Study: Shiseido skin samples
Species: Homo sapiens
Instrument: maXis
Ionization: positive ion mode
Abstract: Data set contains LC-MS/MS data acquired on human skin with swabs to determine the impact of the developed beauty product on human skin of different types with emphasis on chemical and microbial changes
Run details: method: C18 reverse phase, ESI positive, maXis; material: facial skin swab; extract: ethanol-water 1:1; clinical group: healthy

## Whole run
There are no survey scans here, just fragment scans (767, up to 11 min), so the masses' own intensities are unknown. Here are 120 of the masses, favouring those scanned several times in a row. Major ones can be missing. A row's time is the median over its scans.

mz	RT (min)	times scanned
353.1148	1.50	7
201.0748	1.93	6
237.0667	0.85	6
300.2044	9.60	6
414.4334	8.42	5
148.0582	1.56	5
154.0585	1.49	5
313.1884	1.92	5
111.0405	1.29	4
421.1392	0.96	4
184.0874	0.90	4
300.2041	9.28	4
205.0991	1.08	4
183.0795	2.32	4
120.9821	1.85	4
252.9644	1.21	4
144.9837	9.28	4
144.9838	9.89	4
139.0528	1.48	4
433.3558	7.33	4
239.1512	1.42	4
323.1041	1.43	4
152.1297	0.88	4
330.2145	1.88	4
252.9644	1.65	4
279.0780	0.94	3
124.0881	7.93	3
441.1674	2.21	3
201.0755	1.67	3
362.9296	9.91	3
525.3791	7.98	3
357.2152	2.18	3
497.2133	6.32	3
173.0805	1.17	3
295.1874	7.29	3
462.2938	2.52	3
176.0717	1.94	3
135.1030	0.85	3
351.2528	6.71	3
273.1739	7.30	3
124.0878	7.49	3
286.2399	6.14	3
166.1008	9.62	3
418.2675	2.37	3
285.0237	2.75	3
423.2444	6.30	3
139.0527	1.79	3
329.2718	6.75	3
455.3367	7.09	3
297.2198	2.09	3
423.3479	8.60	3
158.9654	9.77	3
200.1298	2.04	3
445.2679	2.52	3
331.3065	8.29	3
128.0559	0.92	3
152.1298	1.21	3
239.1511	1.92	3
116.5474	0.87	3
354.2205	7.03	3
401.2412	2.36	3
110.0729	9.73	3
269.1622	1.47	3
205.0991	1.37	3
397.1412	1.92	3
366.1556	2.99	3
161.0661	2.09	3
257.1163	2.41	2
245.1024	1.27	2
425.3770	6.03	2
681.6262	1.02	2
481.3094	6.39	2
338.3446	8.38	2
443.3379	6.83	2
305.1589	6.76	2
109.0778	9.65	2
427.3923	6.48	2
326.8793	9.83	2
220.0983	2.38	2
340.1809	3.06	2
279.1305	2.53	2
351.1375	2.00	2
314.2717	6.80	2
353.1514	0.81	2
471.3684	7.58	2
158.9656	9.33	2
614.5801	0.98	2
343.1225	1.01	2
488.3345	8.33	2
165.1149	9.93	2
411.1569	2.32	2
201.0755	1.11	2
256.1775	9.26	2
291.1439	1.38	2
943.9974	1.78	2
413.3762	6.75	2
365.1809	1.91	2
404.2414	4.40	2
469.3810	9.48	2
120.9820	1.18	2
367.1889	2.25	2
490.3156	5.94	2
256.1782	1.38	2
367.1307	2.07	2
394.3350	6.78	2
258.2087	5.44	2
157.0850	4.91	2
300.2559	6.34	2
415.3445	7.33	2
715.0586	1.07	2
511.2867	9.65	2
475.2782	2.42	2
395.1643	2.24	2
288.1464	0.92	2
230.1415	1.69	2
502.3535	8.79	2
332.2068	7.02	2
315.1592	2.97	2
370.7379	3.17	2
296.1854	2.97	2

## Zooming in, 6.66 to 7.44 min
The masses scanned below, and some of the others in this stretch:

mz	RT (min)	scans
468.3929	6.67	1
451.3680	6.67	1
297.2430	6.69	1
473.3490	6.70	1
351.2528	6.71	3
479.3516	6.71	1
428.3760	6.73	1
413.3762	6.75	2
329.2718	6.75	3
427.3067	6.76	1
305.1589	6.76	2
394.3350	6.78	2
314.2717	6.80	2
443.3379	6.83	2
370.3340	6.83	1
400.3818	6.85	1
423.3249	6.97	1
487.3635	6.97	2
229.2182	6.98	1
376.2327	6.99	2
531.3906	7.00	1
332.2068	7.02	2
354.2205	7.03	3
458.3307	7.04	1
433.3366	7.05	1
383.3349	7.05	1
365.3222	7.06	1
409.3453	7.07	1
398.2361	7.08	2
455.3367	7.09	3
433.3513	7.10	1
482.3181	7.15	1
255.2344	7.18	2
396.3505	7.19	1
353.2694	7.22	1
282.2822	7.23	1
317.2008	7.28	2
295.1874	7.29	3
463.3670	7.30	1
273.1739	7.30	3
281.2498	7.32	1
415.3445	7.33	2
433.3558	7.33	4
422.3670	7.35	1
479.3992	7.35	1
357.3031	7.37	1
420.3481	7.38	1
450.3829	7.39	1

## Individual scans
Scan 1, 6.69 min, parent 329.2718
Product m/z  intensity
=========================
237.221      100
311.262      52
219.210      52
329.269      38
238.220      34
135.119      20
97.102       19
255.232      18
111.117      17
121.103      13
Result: Likely the lipid MG 16:1 (C19H36O4, [M+H]+).
Annotated peaks:
- 329.269: C19H37O4+ precursor
- 311.262: C19H35O3+ (H2O lost)
- 255.232: C16H31O2+ (C3H6O2 lost)
- 237.221: C16H29O+ (C3H8O3 lost)
- 219.210: C16H27+
- 111.117: C8H15+
- 97.102: C7H13+

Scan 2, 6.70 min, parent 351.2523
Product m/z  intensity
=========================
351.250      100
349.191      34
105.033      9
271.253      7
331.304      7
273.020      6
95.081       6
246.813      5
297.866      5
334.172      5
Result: Comes out with scan 1, and together they fit one molecule, C19H36O4, as [M+H]+ there and [M+Na]+ here. So this ion is probably C19H36NaO4+.

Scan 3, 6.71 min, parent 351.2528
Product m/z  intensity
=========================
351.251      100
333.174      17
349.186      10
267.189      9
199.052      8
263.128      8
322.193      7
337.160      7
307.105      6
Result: Appears at about the same time as scan 1, and together they fit one molecule, C19H36O4, as [M+H]+ there and [M+Na]+ here. So this ion is probably C19H36NaO4+.

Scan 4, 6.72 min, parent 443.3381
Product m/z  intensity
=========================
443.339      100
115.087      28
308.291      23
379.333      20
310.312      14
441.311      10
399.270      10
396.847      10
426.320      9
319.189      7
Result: Fragments with one fitting formula: 115.087 C5H11N2O+.

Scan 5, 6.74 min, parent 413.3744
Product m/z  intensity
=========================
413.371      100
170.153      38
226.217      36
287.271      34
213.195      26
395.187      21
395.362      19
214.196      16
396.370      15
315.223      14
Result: Formula candidates: C24H49N2O3+ 0.81. The first would be C24H48N2O3 as [M+H]+. Under C24H49N2O3+: assigned product ions: 395.362 C24H47N2O2+, 226.217 C14H28NO+, 213.195 C12H25N2O+, 170.153 C10H20NO+. Precursor loses H2O to 395.362.

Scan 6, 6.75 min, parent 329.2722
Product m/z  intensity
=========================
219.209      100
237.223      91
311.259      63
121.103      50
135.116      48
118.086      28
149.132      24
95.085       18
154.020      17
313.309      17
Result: Likely the lipid MG 16:1 (C19H36O4, [M+H]+).
Annotated peaks:
- 311.259: C19H35O3+ (H2O lost)
- 237.223: C16H29O+ (C3H8O3 lost)
- 219.209: C16H27+
- 149.132: C11H17+
- 135.116: C10H15+
- 121.103: C9H13+
- 95.085: C7H11+

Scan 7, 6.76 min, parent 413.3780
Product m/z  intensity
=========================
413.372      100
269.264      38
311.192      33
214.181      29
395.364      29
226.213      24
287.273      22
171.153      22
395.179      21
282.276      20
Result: Precursor loses H2O to 395.364.

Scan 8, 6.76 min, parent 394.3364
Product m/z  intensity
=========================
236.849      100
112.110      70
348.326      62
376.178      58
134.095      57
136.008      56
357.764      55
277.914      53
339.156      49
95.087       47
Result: Best ion formula, uncertain: C24H44NO3+. This scan alone may not settle the call.

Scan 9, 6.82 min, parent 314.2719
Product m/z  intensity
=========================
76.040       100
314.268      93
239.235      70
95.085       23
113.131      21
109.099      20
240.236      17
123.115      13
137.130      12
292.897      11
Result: [M+H]+ of C18H35NO3; probably N-palmitoylglycine, CCCCCCCCCCCCCCCC(=O)NCC(=O)O or a near isomer. This scan alone may not settle the call.
Annotated peaks:
- 314.268: C18H36NO3+ precursor
- 239.235: C16H31O+ (C2H5NO2 lost)
- 113.131: C8H17+
- 95.085: C7H11+
- 76.040: C2H6NO2+
Ranked candidates for C18H35NO3 [M+H]+:
- N-palmitoylglycine, CCCCCCCCCCCCCCCC(=O)NCC(=O)O 0.35
- other 0.65

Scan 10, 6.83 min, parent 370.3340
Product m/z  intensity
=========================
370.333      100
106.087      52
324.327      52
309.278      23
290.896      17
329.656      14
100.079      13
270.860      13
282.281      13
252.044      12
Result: Best ion formula, uncertain: C22H44NO3+.
Annotated peaks:
- 370.333: C22H44NO3+ precursor
- 324.327: C21H42NO+ (CH2O2 lost)
- 309.278: C20H37O2+ (C2H7NO lost)
- 282.281: C18H36NO+ (C4H8O2 lost)
- 106.087: C4H12NO2+

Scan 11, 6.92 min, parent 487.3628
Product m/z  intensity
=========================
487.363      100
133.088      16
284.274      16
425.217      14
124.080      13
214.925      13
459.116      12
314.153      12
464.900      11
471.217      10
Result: Composition C25H52NaO7+; not identified further. This ion alone may not settle the call.

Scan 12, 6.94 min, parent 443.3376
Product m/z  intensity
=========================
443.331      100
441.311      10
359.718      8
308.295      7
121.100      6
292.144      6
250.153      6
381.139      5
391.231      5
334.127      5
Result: Best ion formula, uncertain: C23H48NaO6+. This ion alone may not settle the call.

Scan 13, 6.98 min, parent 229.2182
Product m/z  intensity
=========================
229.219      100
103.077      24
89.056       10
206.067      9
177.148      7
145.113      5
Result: Best ion formula, uncertain: C14H29O2+.

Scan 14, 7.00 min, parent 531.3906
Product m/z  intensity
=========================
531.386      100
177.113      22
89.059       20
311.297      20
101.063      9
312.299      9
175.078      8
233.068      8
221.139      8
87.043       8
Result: Best ion formula, uncertain: C27H56NaO8+. This ion alone may not settle the call.

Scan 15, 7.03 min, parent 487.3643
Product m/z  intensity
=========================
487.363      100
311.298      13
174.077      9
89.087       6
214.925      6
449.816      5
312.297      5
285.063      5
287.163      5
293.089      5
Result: Best ion formula, uncertain: C25H52NaO7+. This ion alone may not settle the call.

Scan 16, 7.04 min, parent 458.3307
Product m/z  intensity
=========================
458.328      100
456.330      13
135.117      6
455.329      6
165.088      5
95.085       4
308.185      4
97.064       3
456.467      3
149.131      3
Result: Fragments with one fitting formula: 135.117 C10H15+.

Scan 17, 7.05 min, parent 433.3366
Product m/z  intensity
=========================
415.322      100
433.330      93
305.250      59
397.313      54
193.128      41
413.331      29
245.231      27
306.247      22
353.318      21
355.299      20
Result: Best ion formula, uncertain: C27H45O4+. This scan alone may not settle the call.
Annotated peaks:
- 433.330: C27H45O4+ precursor
- 415.322: C27H43O3+ (H2O lost)
- 397.313: C27H41O2+ (2 H2O lost)
- 355.299: C25H39O+ (C2H6O3 lost)
- 353.318: C26H41+ (CH4O4 lost)
- 305.250: C20H33O2+

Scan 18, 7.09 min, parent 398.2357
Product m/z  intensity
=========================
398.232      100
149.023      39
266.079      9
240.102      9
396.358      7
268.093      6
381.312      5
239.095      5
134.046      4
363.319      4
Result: Tentatively Diethylamino hydroxybenzoyl hexyl benzoate, CCCCCCOC(=O)c1ccccc1C(=O)c1ccc(N(CC)CC)cc1O (C24H31NO4, [M+H]+).
Annotated peaks:
- 398.232: C24H32NO4+ precursor
- 240.102: C15H14NO2+
- 149.023: C8H5O3+
- 134.046: C4H8NO4+
Ranked candidates for C24H31NO4 [M+H]+:
- Diethylamino hydroxybenzoyl hexyl benzoate, CCCCCCOC(=O)c1ccccc1C(=O)c1ccc(N(CC)CC)cc1O 0.58
- hexyl 2-[3-(diethylamino)-2-hydroxybenzoyl]benzoate, CCCCCCOC(=O)c1ccccc1C(=O)c1cccc(N(CC)CC)c1O 0.03
- other 0.39

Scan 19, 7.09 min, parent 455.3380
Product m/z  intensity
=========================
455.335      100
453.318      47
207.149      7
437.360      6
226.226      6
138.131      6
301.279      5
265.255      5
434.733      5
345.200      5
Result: Best ion formula, uncertain: C24H48NaO6+. This ion alone may not settle the call.

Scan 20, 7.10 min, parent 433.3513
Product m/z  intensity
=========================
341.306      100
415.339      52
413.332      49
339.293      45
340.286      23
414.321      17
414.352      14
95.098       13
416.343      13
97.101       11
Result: Best ion formula, uncertain: C24H49O6+.
Annotated peaks:
- 415.339: C24H47O5+ (H2O lost)
- 341.306: C21H41O3+ (C3H8O3 lost)
- 339.293: C21H39O3+
- 97.101: C7H13+
Ranked candidates for C24H48O6 [M+H]+:
- 3-(2,3-Dihydroxypropoxy)-2-hydroxypropyl stearate, CCCCCCCCCCCCCCCCCC(=O)OCC(O)COCC(O)CO 0.21
- CC(C)CCCCCCCCCCCCCCC(=O)OCC(O)COCC(O)CO 0.10
- CCCCCCCCCCCCCCCCCC(=O)OC(CO)COCC(O)CO 0.08
- [2-(2,3-dihydroxypropoxy)-3-hydroxypropyl] octadecanoate, CCCCCCCCCCCCCCCCCC(=O)OCC(CO)OCC(O)CO 0.04
- other 0.57

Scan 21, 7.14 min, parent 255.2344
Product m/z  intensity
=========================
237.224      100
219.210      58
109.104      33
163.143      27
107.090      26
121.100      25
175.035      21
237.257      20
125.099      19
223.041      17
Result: Likely formula C16H30O2 ([M+H]+, ion C16H31O2+).

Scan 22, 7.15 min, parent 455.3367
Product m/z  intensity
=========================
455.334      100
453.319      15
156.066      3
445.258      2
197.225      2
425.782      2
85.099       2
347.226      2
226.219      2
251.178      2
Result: Best ion formula, uncertain: C24H48NaO6+. This ion alone may not settle the call.

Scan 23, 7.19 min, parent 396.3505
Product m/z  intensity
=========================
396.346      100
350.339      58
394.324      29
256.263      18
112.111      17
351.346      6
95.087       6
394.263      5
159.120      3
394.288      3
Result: Best ion formula, uncertain: C24H46NO3+. This scan alone may not settle the call.
Annotated peaks:
- 396.346: C24H46NO3+ precursor
- 350.339: C23H44NO+ (CH2O2 lost)
- 256.263: C16H34NO+
- 112.111: C7H14N+
- 95.087: C7H11+

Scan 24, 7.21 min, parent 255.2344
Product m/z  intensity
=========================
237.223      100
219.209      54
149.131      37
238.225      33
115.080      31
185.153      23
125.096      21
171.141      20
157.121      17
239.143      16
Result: Best ion formula, uncertain: C16H31O2+.
Annotated peaks:
- 237.223: C16H29O+ (H2O lost)
- 219.209: C16H27+ (2 H2O lost)
- 185.153: C11H21O2+ (C5H10 lost)
- 157.121: C9H17O2+ (C7H14 lost)
- 125.096: C8H13O+

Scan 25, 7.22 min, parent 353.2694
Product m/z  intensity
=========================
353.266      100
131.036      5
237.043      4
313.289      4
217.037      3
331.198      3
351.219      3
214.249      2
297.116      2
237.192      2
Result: Composition C19H38NaO4+; not identified further. This ion alone may not settle the call.

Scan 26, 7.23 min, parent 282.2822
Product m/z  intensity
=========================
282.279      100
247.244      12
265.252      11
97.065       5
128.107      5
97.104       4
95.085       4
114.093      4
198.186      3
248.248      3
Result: A weak lead: FA 18:1 amide, C18H35NO, [M+H]+.
Annotated peaks:
- 282.279: C18H36NO+ precursor
- 265.252: C18H33O+ (NH3 lost)
- 247.244: C18H31+ (H2O + NH3 lost)
- 198.186: C12H24NO+ (C6H12 lost)
- 128.107: C7H14NO+
- 114.093: C6H12NO+
- 97.065: C6H9O+
- 95.085: C7H11+

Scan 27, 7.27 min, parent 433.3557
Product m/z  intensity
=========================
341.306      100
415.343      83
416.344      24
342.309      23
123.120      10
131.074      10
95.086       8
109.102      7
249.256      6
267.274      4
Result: Best ion formula, uncertain: C24H49O6+. This scan alone may not settle the call.
Annotated peaks:
- 415.343: C24H47O5+ (H2O lost)
- 341.306: C21H41O3+ (C3H8O3 lost)
- 109.102: C8H13+
- 95.086: C7H11+
Ranked candidates for C24H48O6 [M+H]+:
- 3-(2,3-Dihydroxypropoxy)-2-hydroxypropyl stearate, CCCCCCCCCCCCCCCCCC(=O)OCC(O)COCC(O)CO 0.30
- CC(C)CCCCCCCCCCCCCCC(=O)OCC(O)COCC(O)CO 0.05
- other 0.65

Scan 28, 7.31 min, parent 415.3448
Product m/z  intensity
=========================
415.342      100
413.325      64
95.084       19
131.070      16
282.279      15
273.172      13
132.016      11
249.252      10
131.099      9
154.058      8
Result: Best ion formula, uncertain: C24H47O5+. This ion alone may not settle the call.

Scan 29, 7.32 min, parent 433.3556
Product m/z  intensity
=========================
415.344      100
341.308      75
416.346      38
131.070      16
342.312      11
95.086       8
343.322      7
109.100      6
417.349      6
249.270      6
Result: Tentatively 3-(2,3-Dihydroxypropoxy)-2-hydroxypropyl stearate, CCCCCCCCCCCCCCCCCC(=O)OCC(O)COCC(O)CO or a related isomer (C24H48O6, [M+H]+).
Annotated peaks:
- 415.344: C24H47O5+ (H2O lost)
- 343.322: C21H43O3+ (C3H6O3 lost)
- 341.308: C21H41O3+ (C3H8O3 lost)
- 131.070: C6H11O3+
- 109.100: C8H13+
- 95.086: C7H11+
Ranked candidates for C24H48O6 [M+H]+:
- 3-(2,3-Dihydroxypropoxy)-2-hydroxypropyl stearate, CCCCCCCCCCCCCCCCCC(=O)OCC(O)COCC(O)CO 0.34
- CC(C)CCCCCCCCCCCCCCC(=O)OCC(O)COCC(O)CO 0.11
- [2-(2,3-dihydroxypropoxy)-3-hydroxypropyl] octadecanoate, CCCCCCCCCCCCCCCCCC(=O)OCC(CO)OCC(O)CO 0.03
- other 0.52

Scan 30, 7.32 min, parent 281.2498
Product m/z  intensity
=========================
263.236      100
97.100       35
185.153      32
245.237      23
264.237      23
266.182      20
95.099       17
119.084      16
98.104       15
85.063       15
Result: Best ion formula, uncertain: C18H33O2+.
Annotated peaks:
- 263.236: C18H31O+ (H2O lost)
- 185.153: C11H21O2+ (C7H12 lost)
- 119.084: C9H11+
- 97.100: C7H13+
- 85.063: C5H9O+

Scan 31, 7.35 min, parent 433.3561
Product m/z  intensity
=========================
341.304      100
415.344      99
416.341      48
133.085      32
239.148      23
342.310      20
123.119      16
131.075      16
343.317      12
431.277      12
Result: Best ion formula, uncertain: C24H49O6+.
Annotated peaks:
- 415.344: C24H47O5+ (H2O lost)
- 341.304: C21H41O3+ (C3H8O3 lost)
- 239.148: C10H23O6+
Ranked candidates for C24H48O6 [M+H]+:
- 3-(2,3-Dihydroxypropoxy)-2-hydroxypropyl stearate, CCCCCCCCCCCCCCCCCC(=O)OCC(O)COCC(O)CO 0.38
- CC(C)CCCCCCCCCCCCCCC(=O)OCC(O)COCC(O)CO 0.07
- other 0.55

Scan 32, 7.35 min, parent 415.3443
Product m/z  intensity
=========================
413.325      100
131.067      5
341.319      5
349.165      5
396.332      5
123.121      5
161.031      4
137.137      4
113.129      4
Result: Best ion formula, uncertain: C24H47O5+. This ion alone may not settle the call.

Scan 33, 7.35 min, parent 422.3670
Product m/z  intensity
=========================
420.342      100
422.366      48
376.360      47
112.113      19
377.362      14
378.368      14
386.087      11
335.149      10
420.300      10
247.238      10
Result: Precursor loses CH2O2 to 376.360. Fragments with one fitting formula: 112.113 C7H14N+.

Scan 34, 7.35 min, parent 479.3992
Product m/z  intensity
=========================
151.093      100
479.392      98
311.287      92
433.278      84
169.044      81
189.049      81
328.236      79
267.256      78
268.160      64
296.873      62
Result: Best ion formula, uncertain: C26H55O7+. This scan alone may not settle the call. Much of the strong signal is not assigned to this ion.

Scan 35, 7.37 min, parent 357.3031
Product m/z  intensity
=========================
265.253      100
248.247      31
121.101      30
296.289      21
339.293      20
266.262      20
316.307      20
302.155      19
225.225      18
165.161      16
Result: Best ion formula, uncertain: C21H41O4+.
Annotated peaks:
- 339.293: C21H39O3+ (H2O lost)
- 265.253: C18H33O+ (C3H8O3 lost)
- 121.101: C9H13+

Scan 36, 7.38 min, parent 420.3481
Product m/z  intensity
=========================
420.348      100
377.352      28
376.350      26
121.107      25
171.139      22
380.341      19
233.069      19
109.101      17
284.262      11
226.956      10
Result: Best ion formula, uncertain: C24H47NNaO3+. This ion alone may not settle the call.

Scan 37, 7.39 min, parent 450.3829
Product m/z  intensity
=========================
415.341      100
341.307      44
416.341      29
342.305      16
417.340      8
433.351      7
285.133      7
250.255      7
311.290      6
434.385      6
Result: Elutes with scan 29, and together they fit one molecule, C24H48O6, as [M+H]+ there and [M+NH4]+ here. The ion is then C24H52NO6+.
Annotated peaks:
- 433.351: C24H49O6+ (NH3 lost)
- 415.341: C24H47O5+ (H2O + NH3 lost)
- 341.307: C21H41O3+
Ranked candidates for C24H48O6 [M+NH4]+:
- 3-(2,3-Dihydroxypropoxy)-2-hydroxypropyl stearate, CCCCCCCCCCCCCCCCCC(=O)OCC(O)COCC(O)CO 0.43
- other 0.57

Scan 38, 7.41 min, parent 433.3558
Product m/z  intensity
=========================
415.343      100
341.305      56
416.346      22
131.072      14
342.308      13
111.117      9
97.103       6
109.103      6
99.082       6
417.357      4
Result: Tentatively 3-(2,3-Dihydroxypropoxy)-2-hydroxypropyl stearate, CCCCCCCCCCCCCCCCCC(=O)OCC(O)COCC(O)CO or a related isomer (C24H48O6, [M+H]+). Class: Glycerolipids.
Annotated peaks:
- 415.343: C24H47O5+ (H2O lost)
- 341.305: C21H41O3+ (C3H8O3 lost)
- 131.072: C6H11O3+
- 111.117: C8H15+
- 109.103: C8H13+
- 99.082: C6H11O+
- 97.103: C7H13+
Ranked candidates for C24H48O6 [M+H]+:
- 3-(2,3-Dihydroxypropoxy)-2-hydroxypropyl stearate, CCCCCCCCCCCCCCCCCC(=O)OCC(O)COCC(O)CO 0.34
- CC(C)CCCCCCCCCCCCCCC(=O)OCC(O)COCC(O)CO 0.11
- [2-(2,3-dihydroxypropoxy)-3-hydroxypropyl] octadecanoate, CCCCCCCCCCCCCCCCCC(=O)OCC(CO)OCC(O)CO 0.03
- other 0.52

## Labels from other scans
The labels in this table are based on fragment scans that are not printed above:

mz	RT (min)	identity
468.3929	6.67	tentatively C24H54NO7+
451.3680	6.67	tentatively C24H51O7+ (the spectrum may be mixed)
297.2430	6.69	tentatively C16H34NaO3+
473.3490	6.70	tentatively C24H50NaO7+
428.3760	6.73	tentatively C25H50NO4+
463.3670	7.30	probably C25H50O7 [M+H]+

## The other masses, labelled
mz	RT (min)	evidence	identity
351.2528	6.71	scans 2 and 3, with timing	probably [M+Na]+ of the molecule that gives 329.2718 (likely MG 16:1)
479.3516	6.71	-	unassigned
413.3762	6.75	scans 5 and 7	unassigned
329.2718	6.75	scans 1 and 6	likely MG 16:1, C19H36O4 [M+H]+
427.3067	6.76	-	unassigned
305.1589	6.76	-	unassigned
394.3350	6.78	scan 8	tentatively C24H44NO3+
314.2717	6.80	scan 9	likely N-palmitoylglycine or an isomer, C18H35NO3 [M+H]+
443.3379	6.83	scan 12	tentatively C23H48NaO6+
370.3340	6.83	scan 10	tentatively C22H44NO3+
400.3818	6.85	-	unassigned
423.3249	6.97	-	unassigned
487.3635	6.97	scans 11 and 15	probably C25H52NaO7+
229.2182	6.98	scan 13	tentatively C14H29O2+
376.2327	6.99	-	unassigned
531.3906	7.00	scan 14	tentatively C27H56NaO8+
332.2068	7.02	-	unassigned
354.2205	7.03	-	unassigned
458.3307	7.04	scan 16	unassigned
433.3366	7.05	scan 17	tentatively C27H45O4+
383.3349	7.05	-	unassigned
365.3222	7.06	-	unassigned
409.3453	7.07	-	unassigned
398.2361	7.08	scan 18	tentatively Diethylamino hydroxybenzoyl hexyl benzoate, C24H31NO4 [M+H]+
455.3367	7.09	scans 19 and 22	tentatively C24H48NaO6+
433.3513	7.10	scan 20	tentatively C24H49O6+
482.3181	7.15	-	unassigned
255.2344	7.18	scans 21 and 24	probably C16H30O2 [M+H]+
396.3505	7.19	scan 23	tentatively C24H46NO3+
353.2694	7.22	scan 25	probably C19H38NaO4+
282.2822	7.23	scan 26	tentatively FA 18:1 amide, C18H35NO [M+H]+, usually a lab contaminant
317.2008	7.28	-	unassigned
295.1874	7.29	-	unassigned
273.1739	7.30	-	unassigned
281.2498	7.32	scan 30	tentatively C18H33O2+
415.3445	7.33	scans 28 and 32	tentatively C24H47O5+
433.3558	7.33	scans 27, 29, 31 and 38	tentatively 3-(2,3-Dihydroxypropoxy)-2-hydroxypropyl stearate or an isomer, C24H48O6 [M+H]+, usually a lab contaminant
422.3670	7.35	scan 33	unassigned
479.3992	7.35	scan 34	tentatively C26H55O7+ (the spectrum may be mixed)
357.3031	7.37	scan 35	tentatively C21H41O4+
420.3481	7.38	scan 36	tentatively C24H47NNaO3+
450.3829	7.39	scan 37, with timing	probably [M+NH4]+ of the molecule that gives 433.3558 (C24H48O6), usually a lab contaminant

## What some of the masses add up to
- At 6.75 min, 2 masses probably come from one molecule, likely MG 16:1 (C19H36O4): 329.2718 [M+H]+ and 351.2528 [M+Na]+.
- At 7.33 min, 2 masses probably come from one molecule, tentatively 3-(2,3-Dihydroxypropoxy)-2-hydroxypropyl stearate or an isomer (C24H48O6), usually a lab contaminant: 433.3558 [M+H]+ and 450.3829 [M+NH4]+.